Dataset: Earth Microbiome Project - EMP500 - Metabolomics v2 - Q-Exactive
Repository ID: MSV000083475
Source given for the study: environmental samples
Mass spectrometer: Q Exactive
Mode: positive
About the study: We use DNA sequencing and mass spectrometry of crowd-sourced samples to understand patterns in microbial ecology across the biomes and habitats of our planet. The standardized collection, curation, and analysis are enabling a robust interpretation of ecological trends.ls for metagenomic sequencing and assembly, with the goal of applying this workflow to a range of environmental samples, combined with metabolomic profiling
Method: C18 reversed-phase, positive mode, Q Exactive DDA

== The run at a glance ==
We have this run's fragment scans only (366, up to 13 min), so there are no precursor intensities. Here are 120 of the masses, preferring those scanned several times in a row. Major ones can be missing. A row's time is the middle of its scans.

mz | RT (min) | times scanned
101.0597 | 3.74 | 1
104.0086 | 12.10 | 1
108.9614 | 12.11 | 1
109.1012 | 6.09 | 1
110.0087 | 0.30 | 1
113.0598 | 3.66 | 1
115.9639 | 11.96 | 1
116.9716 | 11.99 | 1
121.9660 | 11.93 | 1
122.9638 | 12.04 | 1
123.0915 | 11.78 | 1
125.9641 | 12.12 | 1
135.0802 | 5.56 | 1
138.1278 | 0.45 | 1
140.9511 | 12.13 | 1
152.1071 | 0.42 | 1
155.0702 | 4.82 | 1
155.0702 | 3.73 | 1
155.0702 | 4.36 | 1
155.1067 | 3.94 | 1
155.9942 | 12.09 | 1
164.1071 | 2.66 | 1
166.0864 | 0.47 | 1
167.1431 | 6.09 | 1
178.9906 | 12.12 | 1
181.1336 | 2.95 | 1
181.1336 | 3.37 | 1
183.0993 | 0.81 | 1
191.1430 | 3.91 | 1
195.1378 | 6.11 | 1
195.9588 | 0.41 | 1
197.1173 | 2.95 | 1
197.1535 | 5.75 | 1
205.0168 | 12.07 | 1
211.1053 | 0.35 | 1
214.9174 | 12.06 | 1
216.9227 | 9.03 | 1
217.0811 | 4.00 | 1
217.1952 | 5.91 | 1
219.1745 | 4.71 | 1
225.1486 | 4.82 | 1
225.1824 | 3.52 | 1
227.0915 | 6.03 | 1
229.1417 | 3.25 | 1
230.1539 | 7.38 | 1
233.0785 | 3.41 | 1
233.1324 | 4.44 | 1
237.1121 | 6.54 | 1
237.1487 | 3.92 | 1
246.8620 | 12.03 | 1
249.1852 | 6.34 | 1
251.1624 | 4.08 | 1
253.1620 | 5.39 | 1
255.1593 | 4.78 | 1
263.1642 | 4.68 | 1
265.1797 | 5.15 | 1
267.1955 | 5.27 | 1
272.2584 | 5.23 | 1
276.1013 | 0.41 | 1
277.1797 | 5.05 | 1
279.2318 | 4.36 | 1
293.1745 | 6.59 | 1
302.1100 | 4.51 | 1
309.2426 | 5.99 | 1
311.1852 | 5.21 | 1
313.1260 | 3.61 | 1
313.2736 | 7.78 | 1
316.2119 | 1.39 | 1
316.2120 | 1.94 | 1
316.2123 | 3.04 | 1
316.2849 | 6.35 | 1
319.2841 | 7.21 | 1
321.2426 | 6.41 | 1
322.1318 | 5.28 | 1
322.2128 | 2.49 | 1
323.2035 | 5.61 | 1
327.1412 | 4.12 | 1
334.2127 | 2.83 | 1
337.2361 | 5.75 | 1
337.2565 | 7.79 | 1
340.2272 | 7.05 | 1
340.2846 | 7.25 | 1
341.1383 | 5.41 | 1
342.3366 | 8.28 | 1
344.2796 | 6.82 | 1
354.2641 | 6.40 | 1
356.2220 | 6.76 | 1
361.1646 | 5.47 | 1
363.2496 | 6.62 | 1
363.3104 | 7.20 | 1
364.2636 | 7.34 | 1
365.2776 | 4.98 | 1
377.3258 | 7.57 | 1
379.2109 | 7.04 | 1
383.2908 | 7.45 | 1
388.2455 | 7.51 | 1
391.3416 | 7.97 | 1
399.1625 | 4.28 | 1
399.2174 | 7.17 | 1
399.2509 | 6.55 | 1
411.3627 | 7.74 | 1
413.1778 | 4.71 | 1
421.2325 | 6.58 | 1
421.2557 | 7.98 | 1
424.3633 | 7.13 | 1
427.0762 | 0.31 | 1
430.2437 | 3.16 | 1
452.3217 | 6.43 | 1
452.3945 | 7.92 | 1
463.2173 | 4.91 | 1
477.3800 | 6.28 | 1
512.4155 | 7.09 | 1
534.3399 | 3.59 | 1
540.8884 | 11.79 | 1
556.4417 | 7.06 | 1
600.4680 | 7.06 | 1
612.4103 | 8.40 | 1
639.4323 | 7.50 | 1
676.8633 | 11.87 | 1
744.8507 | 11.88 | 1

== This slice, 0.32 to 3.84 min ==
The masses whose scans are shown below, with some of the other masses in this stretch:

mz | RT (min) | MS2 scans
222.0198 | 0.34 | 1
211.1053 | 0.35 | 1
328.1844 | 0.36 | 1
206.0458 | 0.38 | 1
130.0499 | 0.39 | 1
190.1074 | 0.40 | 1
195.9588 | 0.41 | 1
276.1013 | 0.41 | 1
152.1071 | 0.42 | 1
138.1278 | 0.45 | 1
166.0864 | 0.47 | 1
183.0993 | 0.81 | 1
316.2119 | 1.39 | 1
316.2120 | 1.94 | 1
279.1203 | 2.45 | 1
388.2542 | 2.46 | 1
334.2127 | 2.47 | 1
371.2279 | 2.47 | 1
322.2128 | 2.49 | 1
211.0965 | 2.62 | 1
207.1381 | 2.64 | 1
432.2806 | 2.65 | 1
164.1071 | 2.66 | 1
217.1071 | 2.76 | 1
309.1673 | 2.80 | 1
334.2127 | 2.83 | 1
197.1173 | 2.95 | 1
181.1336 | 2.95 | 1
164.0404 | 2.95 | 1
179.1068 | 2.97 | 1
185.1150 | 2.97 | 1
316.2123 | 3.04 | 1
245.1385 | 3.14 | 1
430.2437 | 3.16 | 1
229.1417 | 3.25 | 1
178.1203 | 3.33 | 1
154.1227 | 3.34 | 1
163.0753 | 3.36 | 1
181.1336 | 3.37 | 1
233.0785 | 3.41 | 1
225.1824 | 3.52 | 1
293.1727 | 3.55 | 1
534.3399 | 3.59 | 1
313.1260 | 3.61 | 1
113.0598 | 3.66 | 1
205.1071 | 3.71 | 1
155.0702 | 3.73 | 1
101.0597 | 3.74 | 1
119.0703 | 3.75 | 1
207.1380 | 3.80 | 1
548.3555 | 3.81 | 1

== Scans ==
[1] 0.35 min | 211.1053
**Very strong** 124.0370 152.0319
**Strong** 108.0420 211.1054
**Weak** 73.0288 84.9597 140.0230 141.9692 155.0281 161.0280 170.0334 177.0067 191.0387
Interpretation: C8H16N2NaO3+; most likely C8H16N2O3 as [M+Na]+. No structure assigned. Class: Carboxylic acids and derivatives.
Structure candidates for C8H16N2O3 [M+Na]+, most likely first:
  DIBOA tetrahexose, C[N+](C)(C)C(CCC(N)=O)C(=O)[O-], p=0.25
  none of these, p=0.75
Peak formulas, by exact mass:
  m/z 211.1054 precursor
  m/z 152.0319 C5H7NNaO3+ loss of C3H9N
  m/z 124.0370 C4H7NNaO2+ loss of C4H9NO
  m/z 108.0420 C4H7NNaO+

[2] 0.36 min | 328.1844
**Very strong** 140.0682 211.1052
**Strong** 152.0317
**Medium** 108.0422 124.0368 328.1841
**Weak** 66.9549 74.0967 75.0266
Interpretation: Best ion formula, uncertain: C13H27N3NaO5+. This ion alone may not settle the call.
Peak formulas, by exact mass:
  m/z 328.1841 precursor
  m/z 211.1052 C8H16N2NaO3+
  m/z 152.0317 C5H7NNaO3+
  m/z 140.0682 C5H11NNaO2+
  m/z 124.0368 C4H7NNaO2+
  m/z 108.0422 C4H7NNaO+
  m/z 74.0967 C4H12N+

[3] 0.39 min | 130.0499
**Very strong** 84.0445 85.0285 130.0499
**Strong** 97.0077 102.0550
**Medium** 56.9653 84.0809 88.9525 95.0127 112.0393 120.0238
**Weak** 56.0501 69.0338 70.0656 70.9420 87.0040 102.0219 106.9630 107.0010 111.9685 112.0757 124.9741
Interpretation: Ion formula C5H8NO3+; adduct and structure open.
Peak formulas, by exact mass:
  m/z 130.0499 precursor
  m/z 112.0393 C5H6NO2+ loss of H2O
  m/z 102.0550 C4H8NO2+ loss of CO
  m/z 95.0127 C5H3O2+ loss of H2O + NH3
  m/z 85.0285 C4H5O2+ loss of CH3NO
  m/z 84.0445 C4H6NO+ loss of CH2O2
  m/z 69.0338 C4H5O+ loss of CH3NO2
  m/z 56.0501 C3H6N+ loss of C2H2O3

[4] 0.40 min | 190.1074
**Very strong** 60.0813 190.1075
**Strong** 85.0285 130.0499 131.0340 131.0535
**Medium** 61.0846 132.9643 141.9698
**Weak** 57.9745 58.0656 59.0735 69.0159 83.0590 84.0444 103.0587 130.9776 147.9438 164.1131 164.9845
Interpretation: Ion formula C8H16NO4+; adduct and structure open.
Peak formulas, by exact mass:
  m/z 190.1075 precursor
  m/z 131.0340 C5H7O4+ loss of C3H9N
  m/z 130.0499 C5H8NO3+ loss of C3H8O
  m/z 85.0285 C4H5O2+
  m/z 60.0813 C3H10N+

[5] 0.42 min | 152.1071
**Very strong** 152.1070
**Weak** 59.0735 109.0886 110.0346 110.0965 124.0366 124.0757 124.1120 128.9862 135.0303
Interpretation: Ion formula C9H14NO+; adduct and structure open.
Structure candidates for C9H13NO [M+H]+, most likely first:
  1-methyl-3,5,6,7-tetrahydro-2H-cyclopenta[b]pyridin-4-one, CN1CCC(=O)C2=C1CCC2, p=0.15
  spiro[1-azabicyclo[2.2.1]heptane-5,1'-cyclobutane]-3-one, O=C1CN2CC1C1(CCC1)C2, p=0.11
  3,4,6,7,8,9-hexahydroquinolizin-2-one, O=C1C=C2CCCCN2CC1, p=0.11
  none of these, p=0.63
Peak formulas, by exact mass:
  m/z 152.1070 precursor
  m/z 124.1120 C8H14N+ loss of CO
  m/z 124.0757 C7H10NO+ loss of C2H4
  m/z 110.0965 C7H12N+ loss of C2H2O

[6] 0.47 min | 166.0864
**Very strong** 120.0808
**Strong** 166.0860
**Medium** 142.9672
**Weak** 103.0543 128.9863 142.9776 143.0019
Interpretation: Ion formula C9H12NO2+; adduct and structure open.
Peak formulas, by exact mass:
  m/z 166.0860 precursor
  m/z 120.0808 C8H10N+ loss of CH2O2
  m/z 103.0543 C8H7+ loss of CH5NO2

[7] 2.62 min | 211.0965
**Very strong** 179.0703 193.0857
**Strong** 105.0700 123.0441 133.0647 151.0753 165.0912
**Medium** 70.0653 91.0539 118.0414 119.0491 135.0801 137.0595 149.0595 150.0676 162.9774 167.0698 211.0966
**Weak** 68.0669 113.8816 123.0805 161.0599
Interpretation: Ion formula C11H15O4+; adduct and structure open.
Peak formulas, by exact mass:
  m/z 211.0966 precursor
  m/z 193.0857 C11H13O3+ loss of H2O
  m/z 179.0703 C10H11O3+ loss of CH4O
  m/z 167.0698 C9H11O3+ loss of C2H4O
  m/z 165.0912 C10H13O2+ loss of CH2O2
  m/z 161.0599 C10H9O2+
  m/z 151.0753 C9H11O2+ loss of C2H4O2
  m/z 150.0676 C9H10O2+•
  m/z 149.0595 C9H9O2+ loss of C2H6O2
  m/z 137.0595 C8H9O2+ loss of C3H6O2
  m/z 135.0801 C9H11O+ loss of C2H4O3
  m/z 133.0647 C9H9O+ loss of C2H6O3
  m/z 123.0805 C8H11O+ loss of C3H4O3
  m/z 123.0441 C7H7O2+ loss of C4H8O2
  m/z 119.0491 C8H7O+ loss of C3H8O3
  m/z 105.0700 C8H9+
  m/z 91.0539 C7H7+

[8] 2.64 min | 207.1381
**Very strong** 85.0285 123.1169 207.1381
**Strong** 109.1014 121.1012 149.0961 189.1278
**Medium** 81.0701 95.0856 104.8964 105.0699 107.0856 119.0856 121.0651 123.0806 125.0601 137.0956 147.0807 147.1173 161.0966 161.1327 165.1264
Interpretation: Ion formula C13H19O2+; adduct and structure open.
Peak formulas, by exact mass:
  m/z 207.1381 precursor
  m/z 189.1278 C13H17O+ loss of H2O
  m/z 161.1327 C12H17+ loss of CH2O2
  m/z 161.0966 C11H13O+ loss of C2H6O
  m/z 149.0961 C10H13O+ loss of C3H6O
  m/z 147.1173 C11H15+ loss of C2H4O2
  m/z 147.0807 C10H11O+ loss of C3H8O
  m/z 137.0956 C9H13O+ loss of C4H6O
  m/z 125.0601 C7H9O2+ loss of C6H10
  m/z 123.1169 C9H15+ loss of C4H4O2
  m/z 123.0806 C8H11O+ loss of C5H8O
  m/z 121.1012 C9H13+ loss of C4H6O2
  m/z 121.0651 C8H9O+ loss of C5H10O
  m/z 119.0856 C9H11+ loss of C4H8O2
  m/z 109.1014 C8H13+ loss of C5H6O2
  m/z 107.0856 C8H11+
  m/z 105.0699 C8H9+
  m/z 95.0856 C7H11+
  m/z 85.0285 C4H5O2+
  m/z 81.0701 C6H9+

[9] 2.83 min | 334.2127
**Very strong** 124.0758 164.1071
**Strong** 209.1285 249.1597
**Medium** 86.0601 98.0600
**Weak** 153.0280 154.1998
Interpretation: C18H28N3O3+; most likely C18H27N3O3 as [M+H]+. No structure assigned.
Structure candidates for C18H27N3O3 [M+H]+, most likely first:
  O=C1CCCN1C=CCC(CCN1CCCC1=O)N1CCCC1=O (in silico), p=0.07
  O=C1CCCN1C1CC(N2CCCC2=O)CC(N2CCCC2=O)C1 (in silico), p=0.03
  none of these, p=0.90
Peak formulas, by exact mass:
  m/z 249.1597 C14H21N2O2+ loss of C4H7NO
  m/z 209.1285 C11H17N2O2+
  m/z 164.1071 C10H14NO+
  m/z 124.0758 C7H10NO+
  m/z 98.0600 C5H8NO+
  m/z 86.0601 C4H8NO+

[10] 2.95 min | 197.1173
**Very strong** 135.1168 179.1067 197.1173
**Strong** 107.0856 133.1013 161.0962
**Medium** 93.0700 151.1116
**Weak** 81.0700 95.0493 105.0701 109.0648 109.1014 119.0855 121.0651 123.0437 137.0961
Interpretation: Putatively Loliolide (C11H16O3, [M+H]+): CC1(C)CC(O)CC2(C)OC(=O)C=C12. (Organoheterocyclic compounds / Benzofurans).
Peak formulas, by exact mass:
  m/z 197.1173 precursor
  m/z 179.1067 C11H15O2+ loss of H2O
  m/z 161.0962 C11H13O+ loss of 2 H2O
  m/z 151.1116 C10H15O+ loss of CH2O2
  m/z 137.0961 C9H13O+ loss of C2H4O2
  m/z 135.1168 C10H15+ loss of CH2O3
  m/z 133.1013 C10H13+ loss of CH2O2 + H2O
  m/z 123.0437 C7H7O2+ loss of C4H10O
  m/z 121.0651 C8H9O+ loss of C3H8O2
  m/z 119.0855 C9H11+ loss of C2H6O3
  m/z 109.1014 C8H13+ loss of C3H4O3
  m/z 109.0648 C7H9O+ loss of C4H8O2
  m/z 107.0856 C8H11+ loss of C3H6O3
  m/z 105.0701 C8H9+ loss of C3H8O3
  m/z 95.0493 C6H7O+
  m/z 93.0700 C7H9+
  m/z 81.0700 C6H9+

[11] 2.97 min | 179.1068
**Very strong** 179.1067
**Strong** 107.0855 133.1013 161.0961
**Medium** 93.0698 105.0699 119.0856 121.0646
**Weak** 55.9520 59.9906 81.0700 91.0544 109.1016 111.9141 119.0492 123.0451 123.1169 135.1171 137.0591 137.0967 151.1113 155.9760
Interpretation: Appears at about the same time as scan 10, and the two masses fit one molecule, C11H16O3, as [M+H]+ there and [M+H-H2O]+ here. So this ion is probably C11H15O2+.
Peak formulas, by exact mass:
  m/z 179.1067 precursor
  m/z 161.0961 C11H13O+ loss of H2O
  m/z 151.1113 C10H15O+ loss of CO
  m/z 137.0967 C9H13O+ loss of C2H2O
  m/z 137.0591 C8H9O2+ loss of C3H6
  m/z 135.1171 C10H15+ loss of CO2
  m/z 133.1013 C10H13+ loss of CH2O2
  m/z 123.1169 C9H15+ loss of C2O2
  m/z 121.0646 C8H9O+ loss of C3H6O
  m/z 119.0856 C9H11+ loss of C2H4O2
  m/z 119.0492 C8H7O+ loss of C3H8O
  m/z 109.1016 C8H13+ loss of C3H2O2
  m/z 107.0855 C8H11+ loss of C3H4O2
  m/z 105.0699 C8H9+ loss of C3H6O2
  m/z 93.0698 C7H9+ loss of C4H6O2
  m/z 91.0544 C7H7+ loss of C4H8O2
  m/z 81.0700 C6H9+ loss of C5H6O2

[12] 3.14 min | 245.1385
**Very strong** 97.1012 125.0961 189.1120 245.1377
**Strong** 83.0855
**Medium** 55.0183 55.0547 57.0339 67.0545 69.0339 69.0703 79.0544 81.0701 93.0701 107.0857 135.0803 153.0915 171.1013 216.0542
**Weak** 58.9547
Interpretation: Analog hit: Diethyl 2-methyl-3-oxosuccinate | CCOC(=O)C(=O)C(C)C(=O)OCC | [M+H]+ | delta +42.0470 | +C3H6. (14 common, 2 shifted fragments) Likely C12H20O5, observed as [M+H]+. The formula is firmer than the structure.
Peak formulas, by exact mass:
  m/z 245.1377 precursor
  m/z 189.1120 C9H17O4+ loss of C3H4O
  m/z 171.1013 C9H15O3+ loss of C3H6O2
  m/z 153.0915 C9H13O2+ loss of C3H8O3
  m/z 135.0803 C9H11O+
  m/z 125.0961 C8H13O+
  m/z 107.0857 C8H11+
  m/z 97.1012 C7H13+
  m/z 93.0701 C7H9+
  m/z 83.0855 C6H11+
  m/z 81.0701 C6H9+
  m/z 79.0544 C6H7+
  m/z 69.0703 C5H9+
  m/z 69.0339 C4H5O+
  m/z 67.0545 C5H7+
  m/z 57.0339 C3H5O+
  m/z 55.0547 C4H7+

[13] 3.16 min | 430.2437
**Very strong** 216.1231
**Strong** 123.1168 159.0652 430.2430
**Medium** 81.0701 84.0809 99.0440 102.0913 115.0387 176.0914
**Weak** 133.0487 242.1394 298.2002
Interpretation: Ion formula C21H36NO8+; adduct and structure open. Class: Carboxylic acids and derivatives.
Peak formulas, by exact mass:
  m/z 430.2430 precursor
  m/z 242.1394 C12H20NO4+
  m/z 216.1231 C10H18NO4+
  m/z 176.0914 C7H14NO4+
  m/z 159.0652 C7H11O4+
  m/z 123.1168 C9H15+
  m/z 115.0387 C5H7O3+
  m/z 102.0913 C5H12NO+
  m/z 99.0440 C5H7O2+
  m/z 84.0809 C5H10N+
  m/z 81.0701 C6H9+

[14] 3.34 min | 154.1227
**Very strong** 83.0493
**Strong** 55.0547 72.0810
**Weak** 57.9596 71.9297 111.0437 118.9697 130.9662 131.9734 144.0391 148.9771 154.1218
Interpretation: Ion formula C9H16NO+; adduct and structure open.
Peak formulas, by exact mass:
  m/z 154.1218 precursor
  m/z 83.0493 C5H7O+ loss of C4H9N
  m/z 72.0810 C4H10N+ loss of C5H6O
  m/z 55.0547 C4H7+ loss of C5H9NO

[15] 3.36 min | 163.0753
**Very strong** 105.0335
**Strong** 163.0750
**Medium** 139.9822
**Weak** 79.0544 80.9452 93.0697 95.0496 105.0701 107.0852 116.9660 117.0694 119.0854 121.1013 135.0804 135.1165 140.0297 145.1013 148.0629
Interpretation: Ion formula C10H11O2+; adduct and structure open.
Structure candidates for C10H10O2 [M+H]+, most likely first:
  Allyl benzoate, C=CCOC(=O)c1ccccc1, p=0.38
  Benzoylacetone, CC(=O)CC(=O)c1ccccc1, p=0.10
  cyclopropyl benzoate, O=C(OC1CC1)c1ccccc1, p=0.06
  none of these, p=0.46
Peak formulas, by exact mass:
  m/z 163.0750 precursor
  m/z 107.0852 C8H11+ loss of C2O2
  m/z 105.0335 C7H5O+ loss of C3H6O

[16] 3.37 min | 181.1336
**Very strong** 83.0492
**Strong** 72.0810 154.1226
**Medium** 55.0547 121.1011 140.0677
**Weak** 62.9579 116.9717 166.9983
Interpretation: Ion formula C10H17N2O+; adduct and structure open.
Peak formulas, by exact mass:
  m/z 154.1226 C9H16NO+ loss of HCN
  m/z 121.1011 C9H13+ loss of CH4N2O
  m/z 83.0492 C5H7O+ loss of C5H10N2
  m/z 72.0810 C4H10N+
  m/z 55.0547 C4H7+

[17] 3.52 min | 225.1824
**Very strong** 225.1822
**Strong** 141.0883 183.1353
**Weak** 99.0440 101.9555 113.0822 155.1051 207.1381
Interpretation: C10H21N6+; most likely C10H20N6 as [M+H]+. No structure assigned. Class: Triazines.
Structure candidates for C10H20N6 [M+H]+, most likely first:
  CNc1nc(NC(C)C)nc(NC(C)C)n1, p=0.47
  CCNc1nc(NCC)nc(NC(C)C)n1, p=0.12
  none of these, p=0.41
Peak formulas, by exact mass:
  m/z 225.1822 precursor
  m/z 183.1353 C7H15N6+ loss of C3H6

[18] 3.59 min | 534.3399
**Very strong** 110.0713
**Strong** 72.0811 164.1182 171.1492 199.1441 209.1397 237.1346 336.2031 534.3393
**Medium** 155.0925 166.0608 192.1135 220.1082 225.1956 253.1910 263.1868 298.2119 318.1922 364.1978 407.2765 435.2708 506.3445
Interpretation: C26H44N7O5+; most likely C26H43N7O5 as [M+H]+. No structure assigned.
Structure candidates for C26H43N7O5 [M+H]+, most likely first:
  CC(C)C1NC(=O)C(Cc2cnc[nH]2)NC(=O)C(C(C)C)NC(=O)C(C(C)C)NC(=O)C(C(C)C)NC1=O (in silico), p=0.22
  none of these, p=0.78
Peak formulas, by exact mass:
  m/z 534.3393 precursor
  m/z 506.3445 C25H44N7O4+ loss of CO
  m/z 435.2708 C21H35N6O4+ loss of C5H9NO
  m/z 407.2765 C20H35N6O3+
  m/z 364.1978 C17H26N5O4+
  m/z 336.2031 C16H26N5O3+
  m/z 318.1922 C16H24N5O2+
  m/z 298.2119 C15H28N3O3+
  m/z 263.1868 C14H23N4O+
  m/z 253.1910 C14H25N2O2+
  m/z 237.1346 C11H17N4O2+
  m/z 225.1956 C13H25N2O+
  m/z 220.1082 C11H14N3O2+
  m/z 209.1397 C10H17N4O+
  m/z 199.1441 C10H19N2O2+
  m/z 192.1135 C10H14N3O+
  m/z 171.1492 C9H19N2O+
  m/z 166.0608 C7H8N3O2+
  m/z 164.1182 C9H14N3+
  m/z 155.0925 C6H11N4O+
  m/z 110.0713 C5H8N3+
  m/z 72.0811 C4H10N+

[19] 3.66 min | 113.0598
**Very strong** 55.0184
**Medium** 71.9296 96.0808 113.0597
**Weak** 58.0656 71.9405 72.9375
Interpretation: Ion formula C6H9O2+; adduct and structure open.
Peak formulas, by exact mass:
  m/z 113.0597 precursor
  m/z 55.0184 C3H3O+ loss of C3H6O

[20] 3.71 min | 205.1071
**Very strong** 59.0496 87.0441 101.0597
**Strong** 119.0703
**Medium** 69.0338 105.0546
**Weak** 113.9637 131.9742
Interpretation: C9H17O5+; most likely C9H16O5 as [M+H]+. No structure assigned.
Structure candidates for C9H16O5 [M+H]+, most likely first:
  [(2R)-4-methoxy-4-oxobutan-2-yl] (3R)-3-hydroxybutanoate, COC(=O)CC(C)OC(=O)CC(C)O (in silico), p=0.11
  none of these, p=0.89
Peak formulas, by exact mass:
  m/z 119.0703 C5H11O3+ loss of C4H6O2
  m/z 105.0546 C4H9O3+
  m/z 101.0597 C5H9O2+
  m/z 87.0441 C4H7O2+
  m/z 69.0338 C4H5O+
  m/z 59.0496 C3H7O+

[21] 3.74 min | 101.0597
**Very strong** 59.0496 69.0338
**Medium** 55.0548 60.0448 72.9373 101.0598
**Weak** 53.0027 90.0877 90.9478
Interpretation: Ion formula C5H9O2+; adduct and structure open.
Peak formulas, by exact mass:
  m/z 101.0598 precursor
  m/z 69.0338 C4H5O+ loss of CH4O
  m/z 59.0496 C3H7O+ loss of C2H2O
  m/z 55.0548 C4H7+ loss of CH2O2

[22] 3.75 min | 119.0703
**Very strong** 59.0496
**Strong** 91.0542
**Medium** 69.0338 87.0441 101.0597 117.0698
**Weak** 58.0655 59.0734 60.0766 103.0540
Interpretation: C5H11O3+; most likely C5H10O3 as [M+H]+. No structure assigned.
Structure candidates for C5H10O3 [M+H]+, most likely first:
  COC(=O)CC(C)O, p=0.12
  3-hydroxypentanoic acid, CCC(O)CC(=O)O, p=0.10
  3-methoxybutanoic acid, COC(C)CC(=O)O, p=0.05
  none of these, p=0.73
Peak formulas, by exact mass:
  m/z 101.0597 C5H9O2+ loss of H2O
  m/z 87.0441 C4H7O2+ loss of CH4O
  m/z 69.0338 C4H5O+
  m/z 59.0496 C3H7O+ loss of C2H4O2

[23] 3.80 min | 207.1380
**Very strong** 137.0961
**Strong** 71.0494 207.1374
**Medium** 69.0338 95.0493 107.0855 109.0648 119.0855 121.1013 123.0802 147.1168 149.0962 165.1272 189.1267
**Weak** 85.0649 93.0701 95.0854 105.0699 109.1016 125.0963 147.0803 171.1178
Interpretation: Ion formula C13H19O2+; adduct and structure open.
Peak formulas, by exact mass:
  m/z 207.1374 precursor
  m/z 189.1267 C13H17O+ loss of H2O
  m/z 171.1178 C13H15+ loss of 2 H2O
  m/z 165.1272 C11H17O+ loss of C2H2O
  m/z 149.0962 C10H13O+ loss of C3H6O
  m/z 147.1168 C11H15+ loss of C2H4O2
  m/z 147.0803 C10H11O+ loss of C3H8O
  m/z 137.0961 C9H13O+ loss of C4H6O
  m/z 125.0963 C8H13O+ loss of C5H6O
  m/z 123.0802 C8H11O+ loss of C5H8O
  m/z 121.1013 C9H13+ loss of C4H6O2
  m/z 119.0855 C9H11+ loss of C4H8O2
  m/z 109.1016 C8H13+ loss of C5H6O2
  m/z 109.0648 C7H9O+ loss of C6H10O
  m/z 107.0855 C8H11+
  m/z 105.0699 C8H9+
  m/z 95.0854 C7H11+
  m/z 95.0493 C6H7O+
  m/z 85.0649 C5H9O+
  m/z 71.0494 C4H7O+
  m/z 69.0338 C4H5O+

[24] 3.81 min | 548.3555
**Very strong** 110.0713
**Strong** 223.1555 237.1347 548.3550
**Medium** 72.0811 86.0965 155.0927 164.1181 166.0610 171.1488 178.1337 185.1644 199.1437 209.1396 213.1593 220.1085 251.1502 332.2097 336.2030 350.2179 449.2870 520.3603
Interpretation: C27H46N7O5+; most likely C27H45N7O5 as [M+H]+. No structure assigned. Class: Carboxylic acids and derivatives.
Structure candidates for C27H45N7O5 [M+H]+, most likely first:
  CC(C)CC1NC(=O)C(C(C)C)NC(=O)C(C(C)C)NC(=O)C(C(C)C)NC(=O)C(Cc2cnc[nH]2)NC1=O (in silico), p=0.06
  CC(C)CC1NC(=O)C(Cc2cnc[nH]2)NC(=O)C(C(C)C)NC(=O)C(C(C)C)NC(=O)C(C(C)C)NC1=O (in silico), p=0.05
  CCC(C)C1NC(=O)C(Cc2cnc[nH]2)NC(=O)C(C(C)C)NC(=O)C(C(C)C)NC(=O)C(C(C)C)NC1=O (in silico), p=0.03
  none of these, p=0.86
Peak formulas, by exact mass:
  m/z 548.3550 precursor
  m/z 520.3603 C26H46N7O4+ loss of CO
  m/z 449.2870 C22H37N6O4+ loss of C5H9NO
  m/z 350.2179 C17H28N5O3+
  m/z 336.2030 C16H26N5O3+
  m/z 332.2097 C19H28N2O3+•
  m/z 251.1502 C12H19N4O2+
  m/z 237.1347 C11H17N4O2+
  m/z 223.1555 C11H19N4O+
  m/z 220.1085 C11H14N3O2+
  m/z 213.1593 C11H21N2O2+
  m/z 209.1396 C10H17N4O+
  m/z 199.1437 C10H19N2O2+
  m/z 185.1644 C10H21N2O+
  m/z 178.1337 C10H16N3+
  m/z 171.1488 C9H19N2O+
  m/z 166.0610 C7H8N3O2+
  m/z 164.1181 C9H14N3+
  m/z 155.0927 C6H11N4O+
  m/z 110.0713 C5H8N3+
  m/z 86.0965 C5H12N+
  m/z 72.0811 C4H10N+

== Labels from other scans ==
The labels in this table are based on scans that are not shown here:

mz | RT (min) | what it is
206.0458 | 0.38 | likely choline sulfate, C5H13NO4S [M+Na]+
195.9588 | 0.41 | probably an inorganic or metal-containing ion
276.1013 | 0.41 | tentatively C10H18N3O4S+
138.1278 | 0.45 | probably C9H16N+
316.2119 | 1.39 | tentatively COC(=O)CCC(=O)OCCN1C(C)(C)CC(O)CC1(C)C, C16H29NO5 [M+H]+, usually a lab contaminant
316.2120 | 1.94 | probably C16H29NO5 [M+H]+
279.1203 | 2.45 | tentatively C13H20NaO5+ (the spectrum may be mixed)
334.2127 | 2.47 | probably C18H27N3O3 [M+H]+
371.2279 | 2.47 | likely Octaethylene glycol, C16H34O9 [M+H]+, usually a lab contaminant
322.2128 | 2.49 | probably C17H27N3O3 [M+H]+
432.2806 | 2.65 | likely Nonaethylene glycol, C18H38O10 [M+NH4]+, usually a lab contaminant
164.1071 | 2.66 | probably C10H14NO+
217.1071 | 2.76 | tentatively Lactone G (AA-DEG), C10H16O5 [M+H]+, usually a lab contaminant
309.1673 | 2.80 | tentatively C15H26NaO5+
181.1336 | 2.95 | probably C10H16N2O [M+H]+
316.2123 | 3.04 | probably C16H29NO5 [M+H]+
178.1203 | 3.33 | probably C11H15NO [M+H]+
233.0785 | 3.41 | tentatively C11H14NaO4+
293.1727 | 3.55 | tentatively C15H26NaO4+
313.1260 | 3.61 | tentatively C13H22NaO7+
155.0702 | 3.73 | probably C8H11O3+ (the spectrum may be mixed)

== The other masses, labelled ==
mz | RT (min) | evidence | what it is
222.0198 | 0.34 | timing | probably [M+K]+ of the molecule that gives 206.0458 (likely choline sulfate)
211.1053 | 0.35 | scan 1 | probably C8H16N2O3 [M+Na]+
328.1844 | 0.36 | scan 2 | tentatively C13H27N3NaO5+
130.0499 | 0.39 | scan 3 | C5H8NO3+
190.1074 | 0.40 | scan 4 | C8H16NO4+
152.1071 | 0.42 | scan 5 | C9H14NO+
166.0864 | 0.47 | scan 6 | C9H12NO2+
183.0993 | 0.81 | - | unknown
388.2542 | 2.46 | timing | probably [M+NH4]+ of the molecule that gives 371.2279 (likely Octaethylene glycol), usually a lab contaminant
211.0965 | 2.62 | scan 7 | C11H15O4+
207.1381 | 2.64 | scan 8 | C13H19O2+
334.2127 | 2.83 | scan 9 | probably C18H27N3O3 [M+H]+
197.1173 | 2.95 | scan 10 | putatively Loliolide, C11H16O3 [M+H]+
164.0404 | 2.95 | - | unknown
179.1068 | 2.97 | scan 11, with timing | probably [M+H-H2O]+ of the molecule that gives 197.1173 (putatively Loliolide)
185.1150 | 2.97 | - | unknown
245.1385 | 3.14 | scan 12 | probably C12H20O5 [M+H]+
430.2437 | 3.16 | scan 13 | C21H36NO8+
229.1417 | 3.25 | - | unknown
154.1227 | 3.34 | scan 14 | C9H16NO+
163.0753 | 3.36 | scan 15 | C10H11O2+
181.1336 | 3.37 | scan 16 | C10H17N2O+
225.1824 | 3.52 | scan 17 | probably C10H20N6 [M+H]+
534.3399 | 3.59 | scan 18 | probably C26H43N7O5 [M+H]+
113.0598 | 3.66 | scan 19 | C6H9O2+
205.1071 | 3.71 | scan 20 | probably C9H16O5 [M+H]+
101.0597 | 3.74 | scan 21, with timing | probably [M+H-H2O]+ of the molecule that gives 119.0703 (C5H10O3)
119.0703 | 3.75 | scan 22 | probably C5H10O3 [M+H]+
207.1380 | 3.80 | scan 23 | C13H19O2+
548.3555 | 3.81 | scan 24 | probably C27H45N7O5 [M+H]+

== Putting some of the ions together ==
- At 0.38 min, 2 masses probably come from one molecule, likely choline sulfate (C5H13NO4S): 206.0458 [M+Na]+ and 222.0198 [M+K]+.
- At 2.47 min, 2 masses probably come from one molecule, likely Octaethylene glycol (C16H34O9), usually a lab contaminant: 371.2279 [M+H]+ and 388.2542 [M+NH4]+.
- At 2.95 min, 2 masses probably come from one molecule, putatively Loliolide (C11H16O3): 197.1173 [M+H]+ and 179.1068 [M+H-H2O]+.
- At 3.75 min, 2 masses probably come from one molecule, C5H10O3: 119.0703 [M+H]+ and 101.0597 [M+H-H2O]+.